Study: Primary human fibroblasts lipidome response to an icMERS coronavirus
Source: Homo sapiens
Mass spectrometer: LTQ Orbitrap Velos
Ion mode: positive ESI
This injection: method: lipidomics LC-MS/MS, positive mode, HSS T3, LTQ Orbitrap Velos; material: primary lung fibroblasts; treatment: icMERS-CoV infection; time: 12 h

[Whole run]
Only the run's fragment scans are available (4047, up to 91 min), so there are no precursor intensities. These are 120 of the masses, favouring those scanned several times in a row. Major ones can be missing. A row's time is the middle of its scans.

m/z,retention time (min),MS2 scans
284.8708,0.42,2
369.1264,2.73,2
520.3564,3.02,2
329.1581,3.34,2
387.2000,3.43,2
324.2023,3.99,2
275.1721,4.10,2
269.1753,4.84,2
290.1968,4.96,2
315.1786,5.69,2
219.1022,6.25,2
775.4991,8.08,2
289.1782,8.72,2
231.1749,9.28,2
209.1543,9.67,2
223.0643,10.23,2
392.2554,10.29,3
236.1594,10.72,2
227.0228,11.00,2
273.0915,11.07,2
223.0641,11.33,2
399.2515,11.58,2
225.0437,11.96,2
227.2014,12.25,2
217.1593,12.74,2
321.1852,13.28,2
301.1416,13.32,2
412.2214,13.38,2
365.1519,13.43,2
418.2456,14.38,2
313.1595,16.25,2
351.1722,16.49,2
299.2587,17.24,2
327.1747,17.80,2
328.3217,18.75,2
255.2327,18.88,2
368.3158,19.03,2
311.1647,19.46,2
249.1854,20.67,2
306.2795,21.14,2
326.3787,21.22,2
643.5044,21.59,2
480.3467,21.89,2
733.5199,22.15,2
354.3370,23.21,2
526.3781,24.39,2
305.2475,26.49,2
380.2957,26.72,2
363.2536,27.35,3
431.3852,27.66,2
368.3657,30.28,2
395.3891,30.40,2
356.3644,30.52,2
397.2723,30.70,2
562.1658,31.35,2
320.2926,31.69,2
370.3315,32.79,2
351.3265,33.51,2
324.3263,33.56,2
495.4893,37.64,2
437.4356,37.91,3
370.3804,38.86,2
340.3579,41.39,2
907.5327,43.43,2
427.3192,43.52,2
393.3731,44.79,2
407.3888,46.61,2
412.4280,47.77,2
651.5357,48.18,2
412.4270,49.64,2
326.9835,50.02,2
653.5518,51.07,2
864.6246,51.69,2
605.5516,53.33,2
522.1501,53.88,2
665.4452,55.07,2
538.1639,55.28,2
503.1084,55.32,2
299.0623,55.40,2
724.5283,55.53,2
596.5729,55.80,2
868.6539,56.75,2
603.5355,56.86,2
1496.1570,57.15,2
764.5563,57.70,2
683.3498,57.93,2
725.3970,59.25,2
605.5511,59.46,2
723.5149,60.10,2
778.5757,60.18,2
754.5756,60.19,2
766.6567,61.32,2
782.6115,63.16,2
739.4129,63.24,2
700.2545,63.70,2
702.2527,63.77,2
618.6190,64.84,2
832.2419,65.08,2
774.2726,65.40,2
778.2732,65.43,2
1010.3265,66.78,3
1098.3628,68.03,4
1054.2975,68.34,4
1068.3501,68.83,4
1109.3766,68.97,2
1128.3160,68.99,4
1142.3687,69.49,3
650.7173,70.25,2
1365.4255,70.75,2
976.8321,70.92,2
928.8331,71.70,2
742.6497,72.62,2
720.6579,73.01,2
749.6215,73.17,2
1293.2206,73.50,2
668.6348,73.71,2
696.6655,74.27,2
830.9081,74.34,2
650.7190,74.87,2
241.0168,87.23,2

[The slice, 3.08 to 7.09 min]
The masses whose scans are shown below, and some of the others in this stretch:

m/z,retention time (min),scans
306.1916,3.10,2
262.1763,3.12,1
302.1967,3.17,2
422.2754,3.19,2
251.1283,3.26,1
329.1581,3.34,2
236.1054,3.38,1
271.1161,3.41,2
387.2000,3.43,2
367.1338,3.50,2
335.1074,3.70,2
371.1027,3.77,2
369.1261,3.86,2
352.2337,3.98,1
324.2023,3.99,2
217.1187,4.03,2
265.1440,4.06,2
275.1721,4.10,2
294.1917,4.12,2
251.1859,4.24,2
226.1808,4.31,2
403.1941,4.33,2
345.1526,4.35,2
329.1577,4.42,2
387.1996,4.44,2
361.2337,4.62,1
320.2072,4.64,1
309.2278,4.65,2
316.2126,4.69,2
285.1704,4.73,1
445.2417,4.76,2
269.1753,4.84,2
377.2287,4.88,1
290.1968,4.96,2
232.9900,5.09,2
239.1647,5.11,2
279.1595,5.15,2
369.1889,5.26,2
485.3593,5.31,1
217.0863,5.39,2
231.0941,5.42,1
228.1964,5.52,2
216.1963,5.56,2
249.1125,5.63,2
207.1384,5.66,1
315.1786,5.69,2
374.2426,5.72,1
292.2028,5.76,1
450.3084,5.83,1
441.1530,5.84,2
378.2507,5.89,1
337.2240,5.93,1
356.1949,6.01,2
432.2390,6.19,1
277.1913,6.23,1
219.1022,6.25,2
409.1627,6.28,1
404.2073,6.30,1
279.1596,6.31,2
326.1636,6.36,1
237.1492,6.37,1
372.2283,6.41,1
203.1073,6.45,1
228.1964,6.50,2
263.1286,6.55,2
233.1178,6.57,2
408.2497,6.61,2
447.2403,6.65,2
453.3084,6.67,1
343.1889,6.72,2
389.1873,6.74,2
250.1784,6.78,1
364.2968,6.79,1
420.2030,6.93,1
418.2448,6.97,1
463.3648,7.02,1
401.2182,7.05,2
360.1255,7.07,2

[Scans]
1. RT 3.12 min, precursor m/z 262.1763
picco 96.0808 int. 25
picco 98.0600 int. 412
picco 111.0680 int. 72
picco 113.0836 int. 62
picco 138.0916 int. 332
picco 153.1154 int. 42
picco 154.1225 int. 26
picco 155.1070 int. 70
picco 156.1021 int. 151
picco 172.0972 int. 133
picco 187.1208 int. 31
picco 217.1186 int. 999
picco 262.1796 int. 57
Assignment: Formula C11H23N3O4 ([M+H]+), rings plus double bonds: 2. No structure assigned.
Assigned peaks: 217.1186 C9H17N2O4+ (loss of C2H7N); 172.0972 C8H14NO3+ (loss of C3H10N2O); 156.1021 C8H14NO2+ (loss of C3H10N2O2); 155.1070 C9H15O2+ (loss of C2H9N3O2); 138.0916 C8H12NO+; 98.0600 C5H8NO+ (loss of C6H16N2O3)

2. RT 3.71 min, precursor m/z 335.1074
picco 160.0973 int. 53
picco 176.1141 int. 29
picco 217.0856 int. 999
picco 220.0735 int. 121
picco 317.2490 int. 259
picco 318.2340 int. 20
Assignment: [M+H]+ of C16H18N2O4S; probably Penicillin G, CC1(C)SC2C(NC(=O)Cc3ccccc3)C(=O)N2C1C(=O)O or a near isomer. This scan alone may not settle the call. Confidence 0.83.
Assigned peaks: 220.0735 C12H12O4+•; 217.0856 C13H13O3+ (loss of C3H6N2OS); 160.0973 C7H14NO3+ (loss of C9H5NOS)

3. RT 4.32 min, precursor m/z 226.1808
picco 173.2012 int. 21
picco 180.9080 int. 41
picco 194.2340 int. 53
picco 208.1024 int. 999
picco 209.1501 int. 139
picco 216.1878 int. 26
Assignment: Tentative composition C13H24NO2+. Some main peaks are unassigned, so the spectrum may be mixed.

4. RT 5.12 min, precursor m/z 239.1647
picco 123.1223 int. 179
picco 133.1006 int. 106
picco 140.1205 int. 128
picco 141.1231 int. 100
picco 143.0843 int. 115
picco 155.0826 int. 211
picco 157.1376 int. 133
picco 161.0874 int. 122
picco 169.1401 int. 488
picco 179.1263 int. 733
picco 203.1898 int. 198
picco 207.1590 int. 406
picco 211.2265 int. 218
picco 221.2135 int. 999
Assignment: Ion formula C14H23O3+; adduct and structure open. This scan alone may not settle the call. Some main peaks are unassigned, so the spectrum may be mixed.

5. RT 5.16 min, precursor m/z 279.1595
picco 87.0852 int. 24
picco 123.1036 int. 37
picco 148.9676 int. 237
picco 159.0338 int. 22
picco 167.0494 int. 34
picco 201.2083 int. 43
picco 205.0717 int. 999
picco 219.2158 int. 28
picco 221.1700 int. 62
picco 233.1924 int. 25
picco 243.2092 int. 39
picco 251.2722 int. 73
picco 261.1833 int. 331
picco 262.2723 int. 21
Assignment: Ion formula C16H23O4+; adduct and structure open. This scan alone may not settle the call. Some main peaks are unassigned, so the spectrum may be mixed.

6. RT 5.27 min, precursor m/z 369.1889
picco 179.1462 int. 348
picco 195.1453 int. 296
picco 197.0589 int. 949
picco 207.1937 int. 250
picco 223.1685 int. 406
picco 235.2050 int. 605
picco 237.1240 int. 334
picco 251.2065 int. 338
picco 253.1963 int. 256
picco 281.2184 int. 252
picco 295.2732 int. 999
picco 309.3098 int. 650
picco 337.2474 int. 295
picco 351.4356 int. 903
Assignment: Tentative composition C17H30NaO7+. This scan alone may not settle the call. Some main peaks are unassigned, so the spectrum may be mixed.

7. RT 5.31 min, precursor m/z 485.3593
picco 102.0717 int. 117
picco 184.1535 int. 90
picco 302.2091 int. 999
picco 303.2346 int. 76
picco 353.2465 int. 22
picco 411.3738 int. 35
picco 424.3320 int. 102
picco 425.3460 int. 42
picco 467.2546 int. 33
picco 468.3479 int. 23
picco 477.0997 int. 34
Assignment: [M+H]+ of C26H48N2O6; best candidate, uncertain: CC1(C)CC(OC(=O)CCC(=O)OC2CC(C)(C)N(CCO)C(C)(C)C2)CC(C)(C)N1CCO. This scan alone may not settle the call. Confidence 0.67.
Assigned peaks: 424.3320 C24H44N2O4+•
Candidates for C26H48N2O6 [M+H]+, with the chance of each: 0.67 CC1(C)CC(OC(=O)CCC(=O)OC2CC(C)(C)N(CCO)C(C)(C)C2)CC(C)(C)N1CCO; 0.04 CCON1C(C)(C)CC(OC(=O)CCC(=O)OC2CC(C)(C)N(OCC)C(C)(C)C2)CC1(C)C; 0.29 other

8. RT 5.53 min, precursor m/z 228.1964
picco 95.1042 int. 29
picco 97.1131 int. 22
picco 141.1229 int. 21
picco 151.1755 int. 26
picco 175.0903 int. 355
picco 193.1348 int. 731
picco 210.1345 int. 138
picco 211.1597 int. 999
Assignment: Ion formula C13H26NO2+; adduct and structure open. This scan alone may not settle the call. Some main peaks are unassigned, so the spectrum may be mixed.

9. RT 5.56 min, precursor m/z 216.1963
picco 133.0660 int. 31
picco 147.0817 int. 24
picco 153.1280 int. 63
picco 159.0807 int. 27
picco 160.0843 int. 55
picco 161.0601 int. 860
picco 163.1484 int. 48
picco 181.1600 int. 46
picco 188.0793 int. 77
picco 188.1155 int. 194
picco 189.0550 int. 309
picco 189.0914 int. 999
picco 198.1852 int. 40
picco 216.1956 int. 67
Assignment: Ion formula C12H26NO2+; adduct and structure open. Some main peaks are unassigned, so the spectrum may be mixed.

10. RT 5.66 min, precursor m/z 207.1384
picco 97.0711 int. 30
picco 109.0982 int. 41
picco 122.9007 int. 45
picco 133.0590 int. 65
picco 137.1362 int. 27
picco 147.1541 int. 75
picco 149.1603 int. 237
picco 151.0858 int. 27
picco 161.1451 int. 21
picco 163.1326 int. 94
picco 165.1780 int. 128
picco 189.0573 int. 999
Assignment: Ion formula C13H19O2+; adduct and structure open. This scan alone may not settle the call. Some main peaks are unassigned, so the spectrum may be mixed.

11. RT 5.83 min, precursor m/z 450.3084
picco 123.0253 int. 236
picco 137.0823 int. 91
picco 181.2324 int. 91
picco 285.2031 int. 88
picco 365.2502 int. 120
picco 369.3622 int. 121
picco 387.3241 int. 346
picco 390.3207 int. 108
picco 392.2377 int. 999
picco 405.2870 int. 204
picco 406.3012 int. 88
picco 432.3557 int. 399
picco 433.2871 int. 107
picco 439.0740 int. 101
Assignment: Losses from the precursor: CH3NO to 405.2870. By mass alone: 137.0823 C6H9N4+.

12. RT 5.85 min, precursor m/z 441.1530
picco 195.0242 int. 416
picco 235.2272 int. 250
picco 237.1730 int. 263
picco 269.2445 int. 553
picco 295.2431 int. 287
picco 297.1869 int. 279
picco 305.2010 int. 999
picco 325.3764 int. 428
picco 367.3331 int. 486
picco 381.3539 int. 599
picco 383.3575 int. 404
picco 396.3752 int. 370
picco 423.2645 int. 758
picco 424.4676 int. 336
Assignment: Tentative composition C22H26NaO8+. Some main peaks are unassigned, so the spectrum may be mixed.

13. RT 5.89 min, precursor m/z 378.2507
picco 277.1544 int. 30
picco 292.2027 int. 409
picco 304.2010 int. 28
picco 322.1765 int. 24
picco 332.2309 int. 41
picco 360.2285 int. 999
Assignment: Tentative composition C19H32N5O3+. This ion alone may not settle the call.

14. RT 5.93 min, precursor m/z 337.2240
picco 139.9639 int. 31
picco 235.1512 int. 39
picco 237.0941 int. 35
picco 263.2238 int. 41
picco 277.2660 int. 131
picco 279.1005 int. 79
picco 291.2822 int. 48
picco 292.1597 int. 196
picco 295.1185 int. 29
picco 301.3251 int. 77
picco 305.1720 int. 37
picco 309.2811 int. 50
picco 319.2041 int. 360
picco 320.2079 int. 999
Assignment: Tentative composition C17H29N4O3+. This scan alone may not settle the call. Some main peaks are unassigned, so the spectrum may be mixed.

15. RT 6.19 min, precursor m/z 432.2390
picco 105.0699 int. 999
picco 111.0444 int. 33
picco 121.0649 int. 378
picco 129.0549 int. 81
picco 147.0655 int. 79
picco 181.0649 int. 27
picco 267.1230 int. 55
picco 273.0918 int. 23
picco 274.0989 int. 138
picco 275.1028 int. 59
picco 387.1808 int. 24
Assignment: Tentative composition C24H34NO6+. Confidence 0.85.
Assigned peaks: 267.1230 C14H19O5+ (loss of C10H15NO); 147.0655 C6H11O4+; 129.0549 C6H9O3+; 121.0649 C8H9O+; 105.0699 C8H9+

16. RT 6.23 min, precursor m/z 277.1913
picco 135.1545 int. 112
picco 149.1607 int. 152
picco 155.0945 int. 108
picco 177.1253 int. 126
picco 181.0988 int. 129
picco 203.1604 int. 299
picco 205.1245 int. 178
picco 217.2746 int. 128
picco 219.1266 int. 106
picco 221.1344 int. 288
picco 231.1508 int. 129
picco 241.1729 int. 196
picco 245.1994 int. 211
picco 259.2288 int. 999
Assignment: Tentative composition C16H25N2O2+. Some main peaks are unassigned, so the spectrum may be mixed.

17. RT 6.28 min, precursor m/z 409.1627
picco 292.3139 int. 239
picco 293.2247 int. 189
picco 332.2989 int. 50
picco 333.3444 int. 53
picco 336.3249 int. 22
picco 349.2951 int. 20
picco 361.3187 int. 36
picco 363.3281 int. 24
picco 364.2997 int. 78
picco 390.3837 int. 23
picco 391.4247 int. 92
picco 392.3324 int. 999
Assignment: Tentative composition C22H26NaO6+. This ion alone may not settle the call. Some main peaks are unassigned, so the spectrum may be mixed.

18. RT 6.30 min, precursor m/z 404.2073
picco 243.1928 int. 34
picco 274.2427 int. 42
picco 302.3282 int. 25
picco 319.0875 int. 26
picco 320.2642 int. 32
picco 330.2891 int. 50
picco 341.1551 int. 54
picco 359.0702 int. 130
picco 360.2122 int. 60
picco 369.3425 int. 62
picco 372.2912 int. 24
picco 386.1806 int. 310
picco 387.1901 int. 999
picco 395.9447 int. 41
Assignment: Tentative composition C22H30NO6+. This scan alone may not settle the call. Some main peaks are unassigned, so the spectrum may be mixed.

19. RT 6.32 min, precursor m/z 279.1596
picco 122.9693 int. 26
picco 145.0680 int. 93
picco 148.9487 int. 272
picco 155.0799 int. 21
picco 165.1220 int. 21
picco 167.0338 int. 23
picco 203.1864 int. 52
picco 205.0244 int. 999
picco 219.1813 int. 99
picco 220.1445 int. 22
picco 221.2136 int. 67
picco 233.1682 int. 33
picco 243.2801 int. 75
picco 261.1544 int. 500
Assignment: Ion formula C16H23O4+; adduct and structure open. This scan alone may not settle the call. Some main peaks are unassigned, so the spectrum may be mixed.

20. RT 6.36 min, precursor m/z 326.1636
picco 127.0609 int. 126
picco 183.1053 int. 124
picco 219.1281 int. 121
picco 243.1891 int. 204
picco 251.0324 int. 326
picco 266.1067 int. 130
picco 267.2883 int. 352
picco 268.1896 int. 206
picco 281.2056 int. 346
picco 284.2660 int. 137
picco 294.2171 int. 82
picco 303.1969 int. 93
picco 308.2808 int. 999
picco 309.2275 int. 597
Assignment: No confident match or formula.

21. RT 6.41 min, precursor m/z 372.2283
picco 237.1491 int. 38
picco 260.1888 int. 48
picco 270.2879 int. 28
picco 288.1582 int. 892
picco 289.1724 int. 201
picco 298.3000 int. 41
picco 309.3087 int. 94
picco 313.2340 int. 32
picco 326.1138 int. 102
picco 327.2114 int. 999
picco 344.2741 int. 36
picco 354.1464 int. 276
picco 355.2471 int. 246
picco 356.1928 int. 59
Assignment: Tentative composition C21H30N3O3+. This scan alone may not settle the call. Some main peaks are unassigned, so the spectrum may be mixed.

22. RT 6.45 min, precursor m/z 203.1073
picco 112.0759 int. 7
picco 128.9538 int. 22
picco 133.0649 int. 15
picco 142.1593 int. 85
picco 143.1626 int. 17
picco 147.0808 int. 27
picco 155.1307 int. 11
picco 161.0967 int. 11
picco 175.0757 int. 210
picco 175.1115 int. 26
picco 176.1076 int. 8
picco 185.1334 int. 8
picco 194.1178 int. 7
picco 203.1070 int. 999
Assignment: Tentative composition C13H15O2+. The call may need more than this one scan. Confidence 0.69.
Assigned peaks: 203.1070 C13H15O2+ (precursor); 175.1115 C12H15O+ (loss of CO); 175.0757 C11H11O2+ (loss of C2H4); 161.0967 C11H13O+ (loss of C2H2O); 147.0808 C10H11O+ (loss of C3H4O); 133.0649 C9H9O+ (loss of C4H6O)

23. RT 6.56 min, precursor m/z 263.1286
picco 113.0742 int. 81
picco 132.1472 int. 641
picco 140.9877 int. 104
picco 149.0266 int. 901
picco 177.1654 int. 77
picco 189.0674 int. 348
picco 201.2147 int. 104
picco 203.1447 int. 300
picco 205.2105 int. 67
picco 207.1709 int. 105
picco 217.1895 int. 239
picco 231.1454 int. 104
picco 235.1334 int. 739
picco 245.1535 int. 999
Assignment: Tentative composition C15H19O4+. This scan alone may not settle the call. Some main peaks are unassigned, so the spectrum may be mixed.

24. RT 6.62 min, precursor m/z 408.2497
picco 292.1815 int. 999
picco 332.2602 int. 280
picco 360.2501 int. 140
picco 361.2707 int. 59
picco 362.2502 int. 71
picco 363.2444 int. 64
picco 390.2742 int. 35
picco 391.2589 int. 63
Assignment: Candidate ion formulas, none certain: C21H34N3O5+ 0.30.

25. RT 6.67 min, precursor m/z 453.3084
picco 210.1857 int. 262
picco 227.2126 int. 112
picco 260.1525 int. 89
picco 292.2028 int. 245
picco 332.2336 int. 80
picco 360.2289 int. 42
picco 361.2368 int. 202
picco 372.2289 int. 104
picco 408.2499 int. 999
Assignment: Losses from the precursor: C2H7N to 408.2499. Candidate ion formulas, none certain: C23H41N4O5+ 0.26.

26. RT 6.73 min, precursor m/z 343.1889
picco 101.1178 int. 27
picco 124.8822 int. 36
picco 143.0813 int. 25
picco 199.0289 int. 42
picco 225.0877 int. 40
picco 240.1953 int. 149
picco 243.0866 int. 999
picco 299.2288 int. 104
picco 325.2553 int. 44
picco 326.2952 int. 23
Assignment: Ion formula C14H32O7P+; adduct and structure open. This scan alone may not settle the call. Some main peaks are unassigned, so the spectrum may be mixed.

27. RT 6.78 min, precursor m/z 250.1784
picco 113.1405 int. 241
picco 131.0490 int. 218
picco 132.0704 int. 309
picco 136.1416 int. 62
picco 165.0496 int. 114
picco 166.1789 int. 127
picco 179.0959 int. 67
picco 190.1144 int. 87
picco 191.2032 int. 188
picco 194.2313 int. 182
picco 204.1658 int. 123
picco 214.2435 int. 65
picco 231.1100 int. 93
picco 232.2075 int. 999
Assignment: Tentative composition C13H25NNaO2+. This ion alone may not settle the call. Some main peaks are unassigned, so the spectrum may be mixed.

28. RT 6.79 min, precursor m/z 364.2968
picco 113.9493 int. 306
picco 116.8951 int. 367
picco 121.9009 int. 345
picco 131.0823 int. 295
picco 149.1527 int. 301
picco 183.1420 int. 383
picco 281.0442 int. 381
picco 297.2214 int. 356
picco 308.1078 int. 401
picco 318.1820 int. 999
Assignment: Tentative composition C21H38N3O2+. This scan alone may not settle the call.

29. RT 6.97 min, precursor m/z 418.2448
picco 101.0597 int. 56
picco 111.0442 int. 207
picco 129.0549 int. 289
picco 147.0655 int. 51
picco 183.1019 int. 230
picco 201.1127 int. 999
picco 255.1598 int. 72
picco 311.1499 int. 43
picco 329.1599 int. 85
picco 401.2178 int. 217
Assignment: [M+NH4]+ of C20H32O8. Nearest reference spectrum (AA-BD)2 cylic, O1CCCCOC(=O)CCCCC(=O)OCCCCOC(=O)CCCCC1=O; the fit is partial, so an isomer is as likely.
Assigned peaks: 401.2178 C20H33O8+ (loss of NH3); 255.1598 C14H23O4+ (loss of C6H13NO4); 201.1127 C10H17O4+; 183.1019 C10H15O3+; 147.0655 C6H11O4+; 129.0549 C6H9O3+; 111.0442 C6H7O2+; 101.0597 C5H9O2+

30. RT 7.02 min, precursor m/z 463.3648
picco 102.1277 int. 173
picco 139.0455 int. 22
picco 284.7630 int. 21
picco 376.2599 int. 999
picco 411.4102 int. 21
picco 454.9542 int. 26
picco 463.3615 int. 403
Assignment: By mass alone: 102.1277 C6H16N+. Candidate ion formulas, none certain: C26H47N4O3+ 0.32.

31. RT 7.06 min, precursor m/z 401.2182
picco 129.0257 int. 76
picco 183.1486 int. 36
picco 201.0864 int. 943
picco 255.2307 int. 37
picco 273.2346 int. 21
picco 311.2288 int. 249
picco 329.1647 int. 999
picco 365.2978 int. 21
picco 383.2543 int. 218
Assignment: Elutes with scan 29, and the two masses fit one molecule, C20H32O8, as [M+NH4]+ there and [M+H]+ here. The ion is then C20H33O8+.

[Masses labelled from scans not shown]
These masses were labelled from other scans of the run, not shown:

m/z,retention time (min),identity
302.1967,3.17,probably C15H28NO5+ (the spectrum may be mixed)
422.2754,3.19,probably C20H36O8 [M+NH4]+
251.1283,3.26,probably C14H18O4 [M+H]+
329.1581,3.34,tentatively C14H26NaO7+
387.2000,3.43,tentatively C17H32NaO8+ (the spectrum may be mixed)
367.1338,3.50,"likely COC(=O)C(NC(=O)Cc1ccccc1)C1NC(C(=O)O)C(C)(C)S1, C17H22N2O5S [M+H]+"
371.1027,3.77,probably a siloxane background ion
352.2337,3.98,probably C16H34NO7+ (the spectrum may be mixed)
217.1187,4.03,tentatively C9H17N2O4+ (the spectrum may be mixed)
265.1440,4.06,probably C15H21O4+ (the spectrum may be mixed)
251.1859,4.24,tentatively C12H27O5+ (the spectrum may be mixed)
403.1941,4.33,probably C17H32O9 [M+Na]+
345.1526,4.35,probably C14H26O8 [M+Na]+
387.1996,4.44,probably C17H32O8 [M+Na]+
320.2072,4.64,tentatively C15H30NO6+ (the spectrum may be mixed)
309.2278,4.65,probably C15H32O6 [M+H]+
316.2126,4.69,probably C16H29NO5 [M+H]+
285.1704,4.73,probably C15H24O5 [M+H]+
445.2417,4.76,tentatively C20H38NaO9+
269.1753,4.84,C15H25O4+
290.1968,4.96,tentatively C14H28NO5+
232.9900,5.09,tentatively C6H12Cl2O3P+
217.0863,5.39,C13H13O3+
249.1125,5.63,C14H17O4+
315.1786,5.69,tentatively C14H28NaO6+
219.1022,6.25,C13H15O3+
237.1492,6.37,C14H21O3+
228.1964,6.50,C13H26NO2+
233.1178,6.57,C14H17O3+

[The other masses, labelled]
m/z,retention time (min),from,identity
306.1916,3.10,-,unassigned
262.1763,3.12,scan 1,probably C11H23N3O4 [M+H]+
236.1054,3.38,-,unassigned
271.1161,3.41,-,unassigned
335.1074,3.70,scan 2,"likely Penicillin G or an isomer, C16H18N2O4S [M+H]+"
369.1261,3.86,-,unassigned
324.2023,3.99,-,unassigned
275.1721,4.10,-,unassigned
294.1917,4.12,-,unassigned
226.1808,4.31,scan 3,tentatively C13H24NO2+ (the spectrum may be mixed)
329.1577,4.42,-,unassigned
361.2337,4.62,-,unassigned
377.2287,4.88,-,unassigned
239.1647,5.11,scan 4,probably C14H23O3+ (the spectrum may be mixed)
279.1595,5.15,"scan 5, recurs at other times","probably C16H23O4+ (the spectrum may be mixed) (perhaps background, or a peak's tail)"
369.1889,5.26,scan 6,tentatively C17H30NaO7+ (the spectrum may be mixed)
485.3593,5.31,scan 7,"tentatively CC1(C)CC(OC(=O)CCC(=O)OC2CC(C)(C)N(CCO)C(C)(C)C2)CC(C)(C)N1CCO, C26H48N2O6 [M+H]+, usually a lab contaminant"
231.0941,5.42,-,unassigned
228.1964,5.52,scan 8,probably C13H26NO2+ (the spectrum may be mixed)
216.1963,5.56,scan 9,probably C12H26NO2+ (the spectrum may be mixed)
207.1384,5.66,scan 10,probably C13H19O2+ (the spectrum may be mixed)
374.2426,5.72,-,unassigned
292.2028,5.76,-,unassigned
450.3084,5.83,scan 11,unassigned
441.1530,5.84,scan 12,tentatively C22H26NaO8+ (the spectrum may be mixed)
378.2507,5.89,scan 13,tentatively C19H32N5O3+
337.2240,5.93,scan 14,tentatively C17H29N4O3+ (the spectrum may be mixed)
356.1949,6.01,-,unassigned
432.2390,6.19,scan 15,tentatively C24H34NO6+
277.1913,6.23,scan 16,tentatively C16H25N2O2+ (the spectrum may be mixed)
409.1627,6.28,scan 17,tentatively C22H26NaO6+ (the spectrum may be mixed)
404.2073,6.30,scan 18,tentatively C22H30NO6+ (the spectrum may be mixed)
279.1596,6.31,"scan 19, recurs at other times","probably C16H23O4+ (the spectrum may be mixed) (perhaps background, or a peak's tail)"
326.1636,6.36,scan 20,unassigned
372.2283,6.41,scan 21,tentatively C21H30N3O3+ (the spectrum may be mixed)
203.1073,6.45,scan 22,tentatively C13H15O2+
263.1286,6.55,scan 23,tentatively C15H19O4+ (the spectrum may be mixed)
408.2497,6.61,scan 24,unassigned
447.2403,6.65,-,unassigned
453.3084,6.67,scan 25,unassigned
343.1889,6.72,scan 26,probably C14H32O7P+ (the spectrum may be mixed)
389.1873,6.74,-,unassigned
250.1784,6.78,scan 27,tentatively C13H25NNaO2+ (the spectrum may be mixed)
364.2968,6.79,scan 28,tentatively C21H38N3O2+
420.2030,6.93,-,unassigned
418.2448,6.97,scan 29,"tentatively (AA-BD)2 cylic or an isomer, C20H32O8 [M+NH4]+, usually a lab contaminant"
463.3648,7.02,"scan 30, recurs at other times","unassigned (perhaps background, or a peak's tail)"
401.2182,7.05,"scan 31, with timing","probably [M+H]+ of the molecule that gives 418.2448 (tentatively (AA-BD)2 cylic or an isomer), usually a lab contaminant"
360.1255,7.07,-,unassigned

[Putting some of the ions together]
- At 6.97 min, 2 masses probably come from one molecule, tentatively (AA-BD)2 cylic or an isomer (C20H32O8), usually a lab contaminant: 418.2448 [M+NH4]+ and 401.2182 [M+H]+.